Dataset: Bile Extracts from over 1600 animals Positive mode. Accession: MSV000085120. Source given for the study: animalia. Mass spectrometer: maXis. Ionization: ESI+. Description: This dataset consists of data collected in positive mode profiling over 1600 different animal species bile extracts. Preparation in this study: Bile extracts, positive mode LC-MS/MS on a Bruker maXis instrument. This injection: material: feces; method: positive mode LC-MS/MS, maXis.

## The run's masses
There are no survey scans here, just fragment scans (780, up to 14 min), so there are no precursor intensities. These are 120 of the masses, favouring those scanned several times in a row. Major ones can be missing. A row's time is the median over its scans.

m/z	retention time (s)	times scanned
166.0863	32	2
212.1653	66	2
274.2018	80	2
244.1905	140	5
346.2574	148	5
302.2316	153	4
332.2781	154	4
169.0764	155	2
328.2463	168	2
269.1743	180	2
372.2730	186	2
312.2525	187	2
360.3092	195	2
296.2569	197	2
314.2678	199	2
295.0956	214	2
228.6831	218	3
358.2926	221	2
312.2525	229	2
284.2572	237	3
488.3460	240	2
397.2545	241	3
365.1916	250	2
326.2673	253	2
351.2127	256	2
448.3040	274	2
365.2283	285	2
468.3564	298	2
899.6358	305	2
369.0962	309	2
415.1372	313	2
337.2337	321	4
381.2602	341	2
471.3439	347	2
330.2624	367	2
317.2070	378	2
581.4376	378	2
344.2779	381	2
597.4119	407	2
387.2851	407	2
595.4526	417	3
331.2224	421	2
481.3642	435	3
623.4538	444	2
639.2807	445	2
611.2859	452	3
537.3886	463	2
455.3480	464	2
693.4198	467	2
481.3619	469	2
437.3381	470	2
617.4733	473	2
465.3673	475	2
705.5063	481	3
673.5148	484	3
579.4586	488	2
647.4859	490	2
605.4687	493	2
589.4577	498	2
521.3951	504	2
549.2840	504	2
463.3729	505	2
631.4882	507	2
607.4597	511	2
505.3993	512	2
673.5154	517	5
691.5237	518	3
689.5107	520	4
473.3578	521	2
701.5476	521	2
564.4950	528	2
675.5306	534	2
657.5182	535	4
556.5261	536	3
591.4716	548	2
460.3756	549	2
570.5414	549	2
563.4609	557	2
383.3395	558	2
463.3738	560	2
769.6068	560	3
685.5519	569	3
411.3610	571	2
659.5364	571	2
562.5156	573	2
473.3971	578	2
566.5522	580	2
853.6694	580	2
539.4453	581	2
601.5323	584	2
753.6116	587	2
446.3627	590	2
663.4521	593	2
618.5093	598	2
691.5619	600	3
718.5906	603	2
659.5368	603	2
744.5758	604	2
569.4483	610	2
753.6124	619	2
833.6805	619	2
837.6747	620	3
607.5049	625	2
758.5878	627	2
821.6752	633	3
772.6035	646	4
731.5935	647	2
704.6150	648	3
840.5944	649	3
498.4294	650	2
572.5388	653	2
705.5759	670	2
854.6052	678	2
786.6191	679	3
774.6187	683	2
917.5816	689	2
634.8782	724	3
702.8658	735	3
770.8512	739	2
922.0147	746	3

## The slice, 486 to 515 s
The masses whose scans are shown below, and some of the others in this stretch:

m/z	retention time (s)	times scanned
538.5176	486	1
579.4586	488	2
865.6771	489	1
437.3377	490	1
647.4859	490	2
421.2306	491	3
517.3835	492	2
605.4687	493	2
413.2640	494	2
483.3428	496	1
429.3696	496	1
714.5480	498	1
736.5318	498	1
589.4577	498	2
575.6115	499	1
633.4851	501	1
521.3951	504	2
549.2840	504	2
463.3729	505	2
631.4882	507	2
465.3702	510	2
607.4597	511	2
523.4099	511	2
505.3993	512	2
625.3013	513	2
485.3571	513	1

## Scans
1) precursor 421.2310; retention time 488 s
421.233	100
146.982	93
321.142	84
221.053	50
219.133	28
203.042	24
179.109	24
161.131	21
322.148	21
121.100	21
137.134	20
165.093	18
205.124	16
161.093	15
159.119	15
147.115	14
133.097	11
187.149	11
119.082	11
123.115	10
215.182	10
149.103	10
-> [M+Na]+ of C18H39O7P; best candidate, uncertain: Tri(butoxyethyl)phosphate, CCCCOCCOP(=O)(OCCOCCCC)OCCOCCCC. Confidence 0.56.
Structure candidates for C18H39O7P [M+Na]+, most likely first: 64% Tri(butoxyethyl)phosphate, CCCCOCCOP(=O)(OCCOCCCC)OCCOCCCC | 36% other

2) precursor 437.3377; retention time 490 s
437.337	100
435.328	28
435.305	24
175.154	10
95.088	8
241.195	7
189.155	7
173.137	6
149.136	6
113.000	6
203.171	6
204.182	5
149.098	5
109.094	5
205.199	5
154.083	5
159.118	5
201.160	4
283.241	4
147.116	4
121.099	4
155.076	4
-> Ion formula probably C28H46NaO2+. Another ion of the same compound would help confirm this.

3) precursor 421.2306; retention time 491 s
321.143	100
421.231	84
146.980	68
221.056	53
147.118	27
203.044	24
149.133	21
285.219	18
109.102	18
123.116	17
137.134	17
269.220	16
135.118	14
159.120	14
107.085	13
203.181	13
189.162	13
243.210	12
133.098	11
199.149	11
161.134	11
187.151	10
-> Likely Tri(butoxyethyl)phosphate, CCCCOCCOP(=O)(OCCOCCCC)OCCOCCCC (C18H39O7P, [M+Na]+). Confidence 0.80.
Structure candidates for C18H39O7P [M+Na]+, most likely first: 85% Tri(butoxyethyl)phosphate, CCCCOCCOP(=O)(OCCOCCCC)OCCOCCCC | 5% tris[2-(2-methylpropoxy)ethyl] phosphate, CC(C)COCCOP(=O)(OCCOCC(C)C)OCCOCC(C)C | 10% other

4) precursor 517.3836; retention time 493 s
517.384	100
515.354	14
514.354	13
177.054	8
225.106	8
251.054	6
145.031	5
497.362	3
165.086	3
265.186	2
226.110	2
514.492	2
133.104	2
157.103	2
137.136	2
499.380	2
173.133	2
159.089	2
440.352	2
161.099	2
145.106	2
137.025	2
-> The ion is C30H54NaO5+. This scan alone may not settle the call.

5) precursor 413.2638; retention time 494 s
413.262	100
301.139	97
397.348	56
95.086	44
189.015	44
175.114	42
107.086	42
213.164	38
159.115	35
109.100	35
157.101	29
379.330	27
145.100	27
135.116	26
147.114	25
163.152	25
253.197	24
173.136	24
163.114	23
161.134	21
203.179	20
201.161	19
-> [M+Na]+ of C24H38O4; a weak lead is Dioctyl Phthalate, CCCCCCCCOC(=O)c1ccccc1C(=O)OCCCCCCCC or something close to it. Confidence 0.54. Likely class: Benzene and substituted derivatives. This scan alone may not settle the call.

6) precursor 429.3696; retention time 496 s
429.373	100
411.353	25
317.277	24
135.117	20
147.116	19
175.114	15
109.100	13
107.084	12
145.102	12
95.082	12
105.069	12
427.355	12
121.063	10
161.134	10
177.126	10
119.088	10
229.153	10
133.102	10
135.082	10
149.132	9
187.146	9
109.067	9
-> Ion formula probably C29H49O2+. This scan alone may not settle the call.

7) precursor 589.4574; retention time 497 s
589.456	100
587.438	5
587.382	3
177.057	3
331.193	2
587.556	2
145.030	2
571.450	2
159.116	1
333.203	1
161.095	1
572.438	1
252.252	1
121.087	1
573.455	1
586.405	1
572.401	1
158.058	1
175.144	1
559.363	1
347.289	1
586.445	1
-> Losses from the precursor: H2O to 571.450.

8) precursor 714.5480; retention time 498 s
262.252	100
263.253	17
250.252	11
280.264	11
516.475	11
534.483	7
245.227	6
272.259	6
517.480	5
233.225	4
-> Tentatively the lipid HexCer 34:2;O3 (C40H75NO9, [M+H]+). Confidence 0.53.

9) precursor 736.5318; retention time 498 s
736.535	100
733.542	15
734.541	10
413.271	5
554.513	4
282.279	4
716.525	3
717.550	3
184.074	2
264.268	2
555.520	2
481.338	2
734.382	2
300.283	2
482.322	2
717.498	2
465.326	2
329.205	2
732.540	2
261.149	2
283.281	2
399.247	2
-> Appears at about the same time as scan 8, and the two masses fit one molecule, C40H75NO9, as [M+H]+ there and [M+Na]+ here. Without that clue: Ion formula probably C42H75NO7P+. This scan alone may not settle the call.

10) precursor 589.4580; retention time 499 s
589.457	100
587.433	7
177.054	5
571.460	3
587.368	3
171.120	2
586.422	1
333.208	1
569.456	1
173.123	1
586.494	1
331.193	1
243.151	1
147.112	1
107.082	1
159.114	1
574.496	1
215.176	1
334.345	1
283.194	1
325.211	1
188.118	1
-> Ion formula probably C35H66KO4+. Another ion of the same compound would help confirm this.

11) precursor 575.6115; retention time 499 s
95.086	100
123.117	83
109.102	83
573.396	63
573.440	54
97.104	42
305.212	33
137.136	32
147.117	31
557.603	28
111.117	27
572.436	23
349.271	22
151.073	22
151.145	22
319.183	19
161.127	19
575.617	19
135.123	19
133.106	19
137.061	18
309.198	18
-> Losses from the precursor: H2O to 557.603. By mass alone: 111.117 C8H15+, 109.102 C8H13+, 95.086 C7H11+. Ranked ion formulas (unconfirmed): C40H79O+, score 0.39.

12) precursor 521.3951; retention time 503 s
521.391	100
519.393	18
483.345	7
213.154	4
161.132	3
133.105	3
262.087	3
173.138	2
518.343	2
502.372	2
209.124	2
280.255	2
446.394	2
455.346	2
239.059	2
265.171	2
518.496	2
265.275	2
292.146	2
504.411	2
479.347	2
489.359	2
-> Losses from the precursor: C3H6 to 479.347.

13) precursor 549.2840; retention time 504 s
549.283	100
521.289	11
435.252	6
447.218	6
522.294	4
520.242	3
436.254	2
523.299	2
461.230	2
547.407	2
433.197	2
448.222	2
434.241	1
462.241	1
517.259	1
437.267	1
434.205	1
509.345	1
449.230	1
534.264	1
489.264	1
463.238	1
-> Losses from the precursor: CO to 521.289, CH4O to 517.259. Ranked ion formulas (unconfirmed): C33H41O7+, score 0.15.

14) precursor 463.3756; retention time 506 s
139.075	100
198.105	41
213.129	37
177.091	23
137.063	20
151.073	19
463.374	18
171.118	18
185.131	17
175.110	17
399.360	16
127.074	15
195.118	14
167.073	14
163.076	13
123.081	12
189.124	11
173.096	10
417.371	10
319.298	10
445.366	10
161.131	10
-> Losses from the precursor: CH2O2 + H2O to 399.360. Ion formula probably C29H51O4+. Confidence 0.54.
Structure candidates for C29H50O4 [M+H]+, most likely first: 22% Alpha-Tocospiro A, CC(=O)C1(O)C(C)=C(C)C(=O)C12CCC(C)(CCCC(C)CCCC(C)CCCC(C)C)O2 | 7% CC(=O)C12OC(C)(CCCC(C)CCCC(C)CCCC(C)C)CCC1(O)C(=O)C(C)=C2C | 71% other

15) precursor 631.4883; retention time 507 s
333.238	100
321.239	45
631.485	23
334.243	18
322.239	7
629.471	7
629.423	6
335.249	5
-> C37H68NaO6+; most likely C37H68O6 as [M+Na]+. No structure assigned. Confidence 0.88.
Structure candidates for C37H68O6 [M+Na]+, most likely first: 25% CCCCCCC(O)CC=CCCCCCCCC(=O)OCOC(=O)CCCCCCCC=CCC(O)CCCCCC | 6% CCCCCC=CCC(O)CCCCCCCCC(=O)OCOC(=O)CCCCCCCCC(O)CC=CCCCCC | 69% other

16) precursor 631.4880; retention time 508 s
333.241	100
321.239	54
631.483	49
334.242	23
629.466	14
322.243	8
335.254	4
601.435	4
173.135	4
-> C37H68NaO6+; most likely C37H68O6 as [M+Na]+. No structure assigned. Confidence 0.86. Likely class: Fatty Acyls.
Structure candidates for C37H68O6 [M+Na]+, most likely first: 24% CCCCCCC(O)CC=CCCCCCCCC(=O)OCOC(=O)CCCCCCCC=CCC(O)CCCCCC | 6% CCCCCC=CCC(O)CCCCCCCCC(=O)OCOC(=O)CCCCCCCCC(O)CC=CCCCCC | 70% other

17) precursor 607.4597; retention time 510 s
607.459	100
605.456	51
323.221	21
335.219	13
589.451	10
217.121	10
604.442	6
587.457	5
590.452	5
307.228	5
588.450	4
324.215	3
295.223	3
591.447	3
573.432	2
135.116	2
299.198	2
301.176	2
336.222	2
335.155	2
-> Losses from the precursor: H2O to 589.451, HF to 587.457. Ranked ion formulas (unconfirmed): C35H63N2O6+, score 0.19.

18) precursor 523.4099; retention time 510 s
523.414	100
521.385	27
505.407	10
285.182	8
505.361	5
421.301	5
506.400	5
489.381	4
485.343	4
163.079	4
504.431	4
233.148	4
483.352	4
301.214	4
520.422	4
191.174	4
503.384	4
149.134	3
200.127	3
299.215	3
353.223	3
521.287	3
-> By mass alone: 149.134 C11H17+.

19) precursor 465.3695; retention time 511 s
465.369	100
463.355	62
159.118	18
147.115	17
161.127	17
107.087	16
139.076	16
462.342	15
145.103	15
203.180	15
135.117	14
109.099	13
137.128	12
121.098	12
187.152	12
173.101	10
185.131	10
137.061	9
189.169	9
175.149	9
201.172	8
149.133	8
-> Ion formula probably C32H49O2+.

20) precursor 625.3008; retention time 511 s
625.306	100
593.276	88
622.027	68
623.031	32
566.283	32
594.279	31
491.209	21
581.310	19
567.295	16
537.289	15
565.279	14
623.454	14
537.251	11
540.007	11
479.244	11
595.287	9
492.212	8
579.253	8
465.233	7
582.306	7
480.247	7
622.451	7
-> Losses from the precursor: CH4O to 593.276, CO2 to 581.310, C2H4O2 to 565.279, C6H10O4 to 479.244.

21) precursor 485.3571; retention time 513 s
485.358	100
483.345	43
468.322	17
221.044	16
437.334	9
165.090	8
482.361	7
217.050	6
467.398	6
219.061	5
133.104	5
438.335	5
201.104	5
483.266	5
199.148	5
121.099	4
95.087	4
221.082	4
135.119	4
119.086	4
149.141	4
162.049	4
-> By mass alone: 149.141 C5H17N4O+, 119.086 C9H11+, 95.087 C7H11+.

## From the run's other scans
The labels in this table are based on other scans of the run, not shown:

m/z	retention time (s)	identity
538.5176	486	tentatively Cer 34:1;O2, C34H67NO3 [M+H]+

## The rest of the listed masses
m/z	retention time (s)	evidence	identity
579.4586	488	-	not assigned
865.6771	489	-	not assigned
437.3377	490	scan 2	tentatively C28H46NaO2+
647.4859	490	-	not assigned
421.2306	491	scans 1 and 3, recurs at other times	likely Tri(butoxyethyl)phosphate, C18H39O7P [M+Na]+, usually a lab contaminant (perhaps background, or a peak's tail)
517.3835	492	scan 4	probably C30H54NaO5+
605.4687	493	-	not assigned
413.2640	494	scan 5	tentatively Dioctyl Phthalate or an isomer, C24H38O4 [M+Na]+, usually a lab contaminant
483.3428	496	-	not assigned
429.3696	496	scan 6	tentatively C29H49O2+
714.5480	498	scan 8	tentatively HexCer 34:2;O3, C40H75NO9 [M+H]+
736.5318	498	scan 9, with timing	tentatively C42H75NO7P+, though it may just be [M+Na]+ of the molecule that gives 714.5480 (tentatively HexCer 34:2;O3)
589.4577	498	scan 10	tentatively C35H66KO4+
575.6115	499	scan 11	not assigned
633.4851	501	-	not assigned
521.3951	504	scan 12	not assigned
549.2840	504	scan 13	not assigned
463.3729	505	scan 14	tentatively C29H51O4+
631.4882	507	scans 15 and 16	probably C37H68O6 [M+Na]+
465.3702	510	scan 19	tentatively C32H49O2+
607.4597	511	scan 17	not assigned
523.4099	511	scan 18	not assigned
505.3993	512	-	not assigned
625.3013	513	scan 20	not assigned
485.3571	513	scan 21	not assigned